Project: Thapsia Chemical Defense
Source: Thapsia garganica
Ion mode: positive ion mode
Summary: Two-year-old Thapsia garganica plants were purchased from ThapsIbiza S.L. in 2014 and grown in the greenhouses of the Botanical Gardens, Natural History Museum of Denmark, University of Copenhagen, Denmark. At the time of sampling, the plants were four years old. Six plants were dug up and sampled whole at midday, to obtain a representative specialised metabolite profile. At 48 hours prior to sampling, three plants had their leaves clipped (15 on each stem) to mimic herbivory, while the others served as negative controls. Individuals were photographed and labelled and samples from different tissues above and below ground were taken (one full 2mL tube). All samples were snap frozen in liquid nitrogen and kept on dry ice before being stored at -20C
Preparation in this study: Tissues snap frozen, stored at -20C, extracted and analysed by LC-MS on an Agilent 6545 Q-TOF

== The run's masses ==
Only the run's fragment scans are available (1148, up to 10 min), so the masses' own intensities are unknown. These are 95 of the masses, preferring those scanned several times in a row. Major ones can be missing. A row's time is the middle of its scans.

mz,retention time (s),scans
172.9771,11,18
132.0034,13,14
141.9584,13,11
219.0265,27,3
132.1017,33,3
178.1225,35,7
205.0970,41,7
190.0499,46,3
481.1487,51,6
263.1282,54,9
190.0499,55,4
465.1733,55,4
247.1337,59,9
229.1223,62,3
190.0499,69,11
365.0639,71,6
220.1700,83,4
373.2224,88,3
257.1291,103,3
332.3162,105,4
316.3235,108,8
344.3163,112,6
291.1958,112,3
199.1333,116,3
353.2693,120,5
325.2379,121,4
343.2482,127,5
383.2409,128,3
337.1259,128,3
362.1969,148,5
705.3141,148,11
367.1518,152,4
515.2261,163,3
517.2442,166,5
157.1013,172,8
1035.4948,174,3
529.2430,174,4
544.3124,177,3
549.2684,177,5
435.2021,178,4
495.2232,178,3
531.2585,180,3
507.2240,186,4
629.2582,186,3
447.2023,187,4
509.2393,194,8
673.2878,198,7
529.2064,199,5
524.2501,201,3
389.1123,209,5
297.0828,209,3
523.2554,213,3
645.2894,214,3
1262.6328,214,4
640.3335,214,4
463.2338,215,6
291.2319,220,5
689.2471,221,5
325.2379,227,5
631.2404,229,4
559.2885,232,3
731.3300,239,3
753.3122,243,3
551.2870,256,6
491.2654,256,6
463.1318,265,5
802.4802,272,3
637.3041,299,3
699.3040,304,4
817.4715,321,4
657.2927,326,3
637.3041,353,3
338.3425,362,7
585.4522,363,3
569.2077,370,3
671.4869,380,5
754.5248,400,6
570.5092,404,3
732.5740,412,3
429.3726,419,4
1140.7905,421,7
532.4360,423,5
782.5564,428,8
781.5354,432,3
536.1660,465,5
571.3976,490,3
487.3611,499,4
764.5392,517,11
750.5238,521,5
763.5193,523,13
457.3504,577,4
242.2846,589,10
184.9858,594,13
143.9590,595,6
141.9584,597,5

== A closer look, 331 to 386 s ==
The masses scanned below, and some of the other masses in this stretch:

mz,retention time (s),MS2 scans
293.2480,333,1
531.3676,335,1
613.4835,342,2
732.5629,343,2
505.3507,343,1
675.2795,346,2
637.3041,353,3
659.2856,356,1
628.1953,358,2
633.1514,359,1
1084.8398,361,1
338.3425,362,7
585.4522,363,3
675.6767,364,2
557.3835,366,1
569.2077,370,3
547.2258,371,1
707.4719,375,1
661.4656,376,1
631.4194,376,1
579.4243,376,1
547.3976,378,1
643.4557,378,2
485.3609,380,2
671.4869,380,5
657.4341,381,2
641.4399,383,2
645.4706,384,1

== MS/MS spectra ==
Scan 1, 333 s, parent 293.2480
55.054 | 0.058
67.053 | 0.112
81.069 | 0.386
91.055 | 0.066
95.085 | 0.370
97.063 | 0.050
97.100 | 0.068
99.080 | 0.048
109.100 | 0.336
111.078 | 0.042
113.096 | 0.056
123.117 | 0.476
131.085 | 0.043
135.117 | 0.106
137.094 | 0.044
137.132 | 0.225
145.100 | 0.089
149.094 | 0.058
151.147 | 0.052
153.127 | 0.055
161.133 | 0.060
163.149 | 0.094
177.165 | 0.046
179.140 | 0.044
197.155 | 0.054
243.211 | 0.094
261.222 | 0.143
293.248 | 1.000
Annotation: A weak lead: FA 18:3 methyl ester, C19H32O2, [M+H]+.
Assigned peaks: 293.248 C19H33O2+ (precursor); 261.222 C18H29O+ (loss of CH4O); 243.211 C18H27+; 163.149 C12H19+; 161.133 C12H17+; 153.127 C10H17O+; 151.147 C11H19+; 145.100 C11H13+; 137.132 C10H17+; 135.117 C10H15+; 131.085 C10H11+; 123.117 C9H15+; 113.096 C7H13O+; 109.100 C8H13+; 99.080 C6H11O+; 97.100 C7H13+; 95.085 C7H11+; 91.055 C7H7+; 81.069 C6H9+; 55.054 C4H7+

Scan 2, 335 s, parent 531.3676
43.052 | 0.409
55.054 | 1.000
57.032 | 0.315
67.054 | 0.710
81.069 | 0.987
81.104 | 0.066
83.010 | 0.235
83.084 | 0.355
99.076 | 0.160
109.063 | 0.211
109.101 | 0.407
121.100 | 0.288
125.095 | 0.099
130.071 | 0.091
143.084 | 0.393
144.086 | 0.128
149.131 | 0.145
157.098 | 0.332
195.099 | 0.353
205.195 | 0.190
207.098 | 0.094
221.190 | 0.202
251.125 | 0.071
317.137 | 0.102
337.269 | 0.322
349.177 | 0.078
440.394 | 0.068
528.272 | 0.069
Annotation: Tentative composition C30H52NaO6+.
Assigned peaks: 337.269 C19H38NaO3+; 317.137 C16H22NaO5+; 251.125 C12H20NaO4+; 221.190 C15H25O+; 207.098 C10H16NaO3+; 205.195 C15H25+; 195.099 C9H16NaO3+; 149.131 C11H17+; 125.095 C8H13O+; 121.100 C9H13+; 109.101 C8H13+; 109.063 C5H10NaO+; 83.084 C6H11+; 83.010 C2H4NaO2+; 81.069 C6H9+; 67.054 C5H7+; 57.032 C3H5O+; 55.054 C4H7+

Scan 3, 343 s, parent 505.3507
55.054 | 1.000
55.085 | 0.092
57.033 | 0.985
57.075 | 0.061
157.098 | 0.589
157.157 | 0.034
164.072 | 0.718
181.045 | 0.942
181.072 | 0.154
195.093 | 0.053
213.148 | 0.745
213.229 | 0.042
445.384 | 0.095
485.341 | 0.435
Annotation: Tentative composition C30H49O6+. A better scan would help confirm this.

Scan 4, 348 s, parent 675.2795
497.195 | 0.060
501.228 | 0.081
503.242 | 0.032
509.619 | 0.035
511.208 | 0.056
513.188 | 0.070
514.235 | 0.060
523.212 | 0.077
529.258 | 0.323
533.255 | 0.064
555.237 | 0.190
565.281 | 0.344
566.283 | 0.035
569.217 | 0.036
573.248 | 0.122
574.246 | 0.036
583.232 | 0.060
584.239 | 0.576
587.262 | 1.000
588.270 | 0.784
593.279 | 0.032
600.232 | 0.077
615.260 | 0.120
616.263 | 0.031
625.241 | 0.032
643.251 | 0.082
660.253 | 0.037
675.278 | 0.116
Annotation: Likely formula C37H40N4O7 ([M+Na]+, ion C37H40N4NaO7+). A better scan would help confirm this.
Assigned peaks: 675.278 C37H40N4NaO7+ (precursor); 643.251 C36H36N4NaO6+ (loss of CH4O); 600.232 C36H35NNaO6+ (loss of CH5N3O); 565.281 C34H37N4O4+
Ranked candidates for C37H40N4O7 [M+Na]+: C=Cc1c(C)c2cc3nc(c(C(=O)C(=O)OC)c4[nH]c(cc5nc(cc1[nH]2)C(C)=C5CC)c(C)c4C(=O)OC)C(CCC(=O)OC)C3C, p=0.25; C=Cc1c(C)c2cc3nc(c4c5nc(cc6[nH]c(cc1[nH]2)c(C)c6CC)C(C)=C5C(=O)OC4(OC)C(=O)OC)C(CCC(=O)OC)C3C, p=0.11; something else, p=0.64

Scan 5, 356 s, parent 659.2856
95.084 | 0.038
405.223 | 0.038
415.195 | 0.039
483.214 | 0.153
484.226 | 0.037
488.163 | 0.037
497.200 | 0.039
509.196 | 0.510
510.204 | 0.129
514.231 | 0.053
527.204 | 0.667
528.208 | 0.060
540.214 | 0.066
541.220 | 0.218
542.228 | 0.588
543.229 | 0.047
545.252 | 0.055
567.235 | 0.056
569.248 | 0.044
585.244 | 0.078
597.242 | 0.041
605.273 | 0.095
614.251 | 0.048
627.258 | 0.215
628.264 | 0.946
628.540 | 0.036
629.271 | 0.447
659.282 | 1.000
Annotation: Likely formula C37H40N4O6 ([M+Na]+, ion C37H40N4NaO6+).
Assigned peaks: 659.282 C37H40N4NaO6+ (precursor); 629.271 C36H38N4NaO5+ (loss of CH2O); 628.264 C36H37N4NaO5+•; 627.258 C36H36N4NaO5+ (loss of CH4O); 597.242 C35H34N4NaO4+ (loss of C2H6O2)
Ranked candidates for C37H40N4O6 [M+Na]+: C=CC1=C(C)C2=CC3=NC(=C(CC(=O)OC)C4=NC(=CC5=NC(=CC1=N2)C(C)=C5CC)C(C)=C4C(=O)OC)C(CCC(=O)OC)C3C, p=0.19; C=Cc1c2[nH]c(c1C)C=C1NC(=C3c4[nH]c(c(C)c4C(=O)C3C(=O)OC)C=c3[nH]c(c(C=O)c3CC)=C2)C(CCC(=O)OCC)C1C, p=0.19; something else, p=0.62

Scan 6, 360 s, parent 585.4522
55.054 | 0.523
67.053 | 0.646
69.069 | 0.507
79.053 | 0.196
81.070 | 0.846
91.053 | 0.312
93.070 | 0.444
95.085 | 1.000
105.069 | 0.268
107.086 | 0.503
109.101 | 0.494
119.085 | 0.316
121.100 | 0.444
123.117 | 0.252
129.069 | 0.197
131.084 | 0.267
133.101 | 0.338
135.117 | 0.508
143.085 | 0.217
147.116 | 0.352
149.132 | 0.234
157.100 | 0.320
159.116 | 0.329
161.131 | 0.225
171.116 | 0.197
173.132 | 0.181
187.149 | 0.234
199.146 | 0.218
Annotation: Ion formula C37H61O5+; adduct and structure open.
Assigned peaks: 199.146 C15H19+; 173.132 C13H17+; 171.116 C13H15+; 161.131 C12H17+; 159.116 C12H15+; 157.100 C12H13+; 149.132 C11H17+; 147.116 C11H15+; 143.085 C11H11+; 135.117 C10H15+; 133.101 C10H13+; 131.084 C10H11+; 129.069 C10H9+; 123.117 C9H15+; 121.100 C9H13+; 119.085 C9H11+; 109.101 C8H13+; 107.086 C8H11+; 105.069 C8H9+; 95.085 C7H11+; 93.070 C7H9+; 91.053 C7H7+; 81.070 C6H9+; 79.053 C6H7+; 69.069 C5H9+; 67.053 C5H7+; 55.054 C4H7+

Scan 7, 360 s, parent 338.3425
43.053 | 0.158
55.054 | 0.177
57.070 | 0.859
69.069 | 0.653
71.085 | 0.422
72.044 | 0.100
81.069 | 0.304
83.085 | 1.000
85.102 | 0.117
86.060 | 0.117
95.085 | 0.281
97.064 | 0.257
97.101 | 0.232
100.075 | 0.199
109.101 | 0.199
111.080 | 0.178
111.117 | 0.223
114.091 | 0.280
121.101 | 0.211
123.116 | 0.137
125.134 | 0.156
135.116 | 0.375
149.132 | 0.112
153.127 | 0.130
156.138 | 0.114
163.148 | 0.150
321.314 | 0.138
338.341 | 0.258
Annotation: FA 22:1 amide, C22H43NO, [M+H]+ (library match).
Assigned peaks: 338.341 C22H44NO+ (precursor); 321.314 C22H41O+ (loss of NH3); 163.148 C12H19+; 156.138 C9H18NO+; 149.132 C11H17+; 135.116 C10H15+; 123.116 C9H15+; 121.101 C9H13+; 114.091 C6H12NO+; 111.117 C8H15+; 111.080 C7H11O+; 109.101 C8H13+; 100.075 C5H10NO+; 97.101 C7H13+; 97.064 C6H9O+; 95.085 C7H11+; 86.060 C4H8NO+; 85.102 C6H13+; 83.085 C6H11+; 81.069 C6H9+; 71.085 C5H11+; 69.069 C5H9+; 57.070 C4H9+; 55.054 C4H7+

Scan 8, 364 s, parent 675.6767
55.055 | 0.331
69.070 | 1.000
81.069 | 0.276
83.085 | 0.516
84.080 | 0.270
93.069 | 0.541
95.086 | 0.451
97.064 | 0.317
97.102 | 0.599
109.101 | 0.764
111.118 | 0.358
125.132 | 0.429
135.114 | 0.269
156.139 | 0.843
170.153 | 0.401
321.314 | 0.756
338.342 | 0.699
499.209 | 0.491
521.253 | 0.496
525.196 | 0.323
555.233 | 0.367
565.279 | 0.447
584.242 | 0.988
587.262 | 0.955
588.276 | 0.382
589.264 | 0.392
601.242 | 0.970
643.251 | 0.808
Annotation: Appears at about the same time as scan 7, and the two masses fit one molecule, C22H43NO, as [M+H]+ there and [2M+H]+ here. So this ion is probably C44H87N2O2+.

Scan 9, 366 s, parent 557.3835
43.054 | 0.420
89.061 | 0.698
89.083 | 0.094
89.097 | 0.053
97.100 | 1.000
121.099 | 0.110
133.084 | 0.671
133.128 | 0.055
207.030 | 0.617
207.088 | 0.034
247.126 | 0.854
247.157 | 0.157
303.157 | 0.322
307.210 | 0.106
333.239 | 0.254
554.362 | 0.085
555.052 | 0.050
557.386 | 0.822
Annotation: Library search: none. No confident formula. Low-mass fragments fit 97.100 C7H13+, 43.054 C3H7+.

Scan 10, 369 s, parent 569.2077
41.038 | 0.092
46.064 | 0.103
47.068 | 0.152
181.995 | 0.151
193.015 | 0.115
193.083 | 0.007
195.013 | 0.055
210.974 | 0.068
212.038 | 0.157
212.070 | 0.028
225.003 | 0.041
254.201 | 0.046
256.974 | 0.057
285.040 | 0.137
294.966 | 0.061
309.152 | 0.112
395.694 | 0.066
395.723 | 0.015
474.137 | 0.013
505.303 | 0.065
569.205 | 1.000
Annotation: [M+H]+ of C30H33ClN2O7; best candidate, uncertain: CCC(=O)c1ccc(Cl)cc1-c1cc(=O)n(C(CCOC(C)(C)C)C(=O)Nc2ccc(C(=O)O)cc2)cc1OC. A better scan would help confirm this.
Assigned peaks: 569.205 C30H34ClN2O7+ (precursor); 309.152 C23H19N+•; 254.201 C19H26+•; 225.003 C9H5O7+; 212.070 C13H10NO2+; 212.038 C14H9Cl+•; 210.974 C4H4ClN2O6+; 193.015 C9H6ClN2O+; 46.064 C2H8N+; 41.038 C3H5+
Ranked candidates for C30H33ClN2O7 [M+H]+: CCC(=O)c1ccc(Cl)cc1-c1cc(=O)n(C(CCOC(C)(C)C)C(=O)Nc2ccc(C(=O)O)cc2)cc1OC, p=0.56; something else, p=0.44

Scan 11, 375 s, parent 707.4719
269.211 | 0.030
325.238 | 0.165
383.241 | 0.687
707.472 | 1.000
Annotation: Tentative composition C38H68NaO10+. This ion alone may not settle the call.
Assigned peaks: 707.472 C38H68NaO10+ (precursor); 325.238 C19H33O4+; 269.211 C16H29O3+

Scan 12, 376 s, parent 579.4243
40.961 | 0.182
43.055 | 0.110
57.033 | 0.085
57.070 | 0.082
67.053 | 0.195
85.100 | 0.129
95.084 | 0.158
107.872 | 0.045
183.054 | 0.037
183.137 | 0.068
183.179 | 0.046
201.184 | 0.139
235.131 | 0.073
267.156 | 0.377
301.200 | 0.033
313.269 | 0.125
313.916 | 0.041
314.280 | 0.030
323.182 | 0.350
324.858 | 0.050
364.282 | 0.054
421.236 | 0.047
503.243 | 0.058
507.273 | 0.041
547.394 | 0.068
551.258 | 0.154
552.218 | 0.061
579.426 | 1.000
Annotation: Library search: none. No confident formula. Neutral losses: CH4O to 547.394. Low-mass fragments fit 85.100 C6H13+, 57.070 C4H9+, 57.033 C3H5O+, 43.055 C3H7+.

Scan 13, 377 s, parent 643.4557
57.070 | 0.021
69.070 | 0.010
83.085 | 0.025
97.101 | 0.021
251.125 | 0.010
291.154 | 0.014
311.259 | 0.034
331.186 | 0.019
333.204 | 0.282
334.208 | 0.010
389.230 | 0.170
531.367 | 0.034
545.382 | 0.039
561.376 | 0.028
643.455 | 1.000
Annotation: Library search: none. No confident formula. Low-mass fragments fit 97.101 C7H13+, 83.085 C6H11+, 57.070 C4H9+.

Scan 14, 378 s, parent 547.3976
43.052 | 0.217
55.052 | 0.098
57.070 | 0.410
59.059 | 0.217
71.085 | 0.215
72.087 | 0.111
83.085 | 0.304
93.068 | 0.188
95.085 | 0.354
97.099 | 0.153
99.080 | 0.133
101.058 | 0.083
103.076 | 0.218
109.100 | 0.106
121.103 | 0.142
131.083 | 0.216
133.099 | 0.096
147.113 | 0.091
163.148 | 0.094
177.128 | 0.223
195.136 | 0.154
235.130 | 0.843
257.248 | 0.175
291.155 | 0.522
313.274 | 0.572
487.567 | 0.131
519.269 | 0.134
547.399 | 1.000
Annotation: Tentative composition C33H55O6+. This spectrum alone may not be enough to confirm it.

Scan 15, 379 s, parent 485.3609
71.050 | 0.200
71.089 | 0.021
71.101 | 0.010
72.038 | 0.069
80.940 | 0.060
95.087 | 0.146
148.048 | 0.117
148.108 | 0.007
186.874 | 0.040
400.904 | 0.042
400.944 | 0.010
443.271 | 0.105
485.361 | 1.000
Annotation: Tentative composition C29H50NaO4+. This ion alone may not settle the call.

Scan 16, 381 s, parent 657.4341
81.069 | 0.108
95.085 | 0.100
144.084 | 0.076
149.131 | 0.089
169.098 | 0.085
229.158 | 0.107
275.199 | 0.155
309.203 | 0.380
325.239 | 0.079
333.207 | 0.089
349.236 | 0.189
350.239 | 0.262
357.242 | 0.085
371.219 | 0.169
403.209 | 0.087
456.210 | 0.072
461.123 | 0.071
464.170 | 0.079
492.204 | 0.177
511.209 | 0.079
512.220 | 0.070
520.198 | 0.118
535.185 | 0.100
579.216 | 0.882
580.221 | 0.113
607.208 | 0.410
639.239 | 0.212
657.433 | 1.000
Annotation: Tentative composition C37H62NaO8+. A better scan would help confirm this.

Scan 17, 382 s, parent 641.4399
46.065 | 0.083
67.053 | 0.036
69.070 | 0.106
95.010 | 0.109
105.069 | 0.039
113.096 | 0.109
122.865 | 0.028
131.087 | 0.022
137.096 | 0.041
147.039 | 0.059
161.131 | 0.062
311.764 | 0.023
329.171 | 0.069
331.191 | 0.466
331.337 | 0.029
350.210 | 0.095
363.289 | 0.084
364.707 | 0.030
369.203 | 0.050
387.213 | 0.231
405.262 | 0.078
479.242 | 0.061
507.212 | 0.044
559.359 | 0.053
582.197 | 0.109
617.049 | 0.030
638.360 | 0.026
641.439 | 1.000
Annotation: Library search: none. No confident formula. Low-mass fragments fit 113.096 C7H13O+, 69.070 C5H9+, 67.053 C5H7+, 46.065 C2H8N+.

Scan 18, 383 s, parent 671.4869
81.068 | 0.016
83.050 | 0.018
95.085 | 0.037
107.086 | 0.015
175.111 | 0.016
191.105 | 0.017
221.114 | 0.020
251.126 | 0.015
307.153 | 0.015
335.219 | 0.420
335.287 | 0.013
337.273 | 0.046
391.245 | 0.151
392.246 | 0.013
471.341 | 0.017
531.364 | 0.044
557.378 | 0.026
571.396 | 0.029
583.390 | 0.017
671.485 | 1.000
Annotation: Tentative composition C39H68NaO7+. A better scan would help confirm this.
Assigned peaks: 671.485 C39H68NaO7+ (precursor); 571.396 C33H56NaO6+; 557.378 C32H54NaO6+; 471.341 C28H48NaO4+; 337.273 C21H37O3+; 221.114 C11H18NaO3+; 95.085 C7H11+
Ranked candidates for C39H68O7 [M+Na]+: Uvaricin, CCCCCCCCCCC(OC(C)=O)C1CCC(C2CCC(C(O)CCCCCCCCCCCCC3=CC(C)OC3=O)O2)O1, p=0.11; something else, p=0.89

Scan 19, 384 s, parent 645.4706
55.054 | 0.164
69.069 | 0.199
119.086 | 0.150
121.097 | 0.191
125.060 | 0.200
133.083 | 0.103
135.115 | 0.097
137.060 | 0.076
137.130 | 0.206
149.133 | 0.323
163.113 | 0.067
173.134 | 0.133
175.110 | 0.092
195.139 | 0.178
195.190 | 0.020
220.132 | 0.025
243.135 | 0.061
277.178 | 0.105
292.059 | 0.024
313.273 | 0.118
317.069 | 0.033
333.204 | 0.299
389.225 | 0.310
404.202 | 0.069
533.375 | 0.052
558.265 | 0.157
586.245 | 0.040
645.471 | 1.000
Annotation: Tentative composition C39H65O7+. A better scan would help confirm this.
Assigned peaks: 645.471 C39H65O7+ (precursor); 333.204 C20H29O4+; 313.273 C19H37O3+; 277.178 C17H25O3+; 175.110 C12H15O+; 149.133 C11H17+; 137.060 C8H9O2+; 135.115 C10H15+; 125.060 C7H9O2+; 119.086 C9H11+; 69.069 C5H9+; 55.054 C4H7+

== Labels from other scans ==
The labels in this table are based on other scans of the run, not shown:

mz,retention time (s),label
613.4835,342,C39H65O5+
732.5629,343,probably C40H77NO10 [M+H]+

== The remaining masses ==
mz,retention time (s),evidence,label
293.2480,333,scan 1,"tentatively FA 18:3 methyl ester, C19H32O2 [M+H]+"
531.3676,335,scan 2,tentatively C30H52NaO6+
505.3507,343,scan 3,tentatively C30H49O6+
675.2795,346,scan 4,probably C37H40N4O7 [M+Na]+
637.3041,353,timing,probably [M+H]+ of the molecule that gives 659.2856 (C37H40N4O6)
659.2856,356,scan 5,probably C37H40N4O6 [M+Na]+
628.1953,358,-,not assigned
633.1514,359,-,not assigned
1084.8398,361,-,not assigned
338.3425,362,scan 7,"putatively FA 22:1 amide, C22H43NO [M+H]+, usually a lab contaminant"
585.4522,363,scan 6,C37H61O5+
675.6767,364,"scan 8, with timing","probably [2M+H]+ of the molecule that gives 338.3425 (putatively FA 22:1 amide), usually a lab contaminant"
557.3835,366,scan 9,not assigned
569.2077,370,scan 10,"tentatively CCC(=O)c1ccc(Cl)cc1-c1cc(=O)n(C(CCOC(C)(C)C)C(=O)Nc2ccc(C(=O)O)cc2)cc1OC, C30H33ClN2O7 [M+H]+"
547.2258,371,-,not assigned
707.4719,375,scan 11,tentatively C38H68NaO10+
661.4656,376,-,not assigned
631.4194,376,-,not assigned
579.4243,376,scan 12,not assigned
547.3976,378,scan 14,tentatively C33H55O6+
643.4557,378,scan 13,not assigned
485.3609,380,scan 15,tentatively C29H50NaO4+
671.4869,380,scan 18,tentatively C39H68NaO7+
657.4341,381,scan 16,tentatively C37H62NaO8+
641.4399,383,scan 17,not assigned
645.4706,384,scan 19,tentatively C39H65O7+

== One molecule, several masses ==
- At 356 s, 2 masses probably come from one molecule, C37H40N4O6: 659.2856 [M+Na]+ and 637.3041 [M+H]+.
- At 362 s, 2 masses probably come from one molecule, putatively FA 22:1 amide (C22H43NO), usually a lab contaminant: 338.3425 [M+H]+ and 675.6767 [2M+H]+.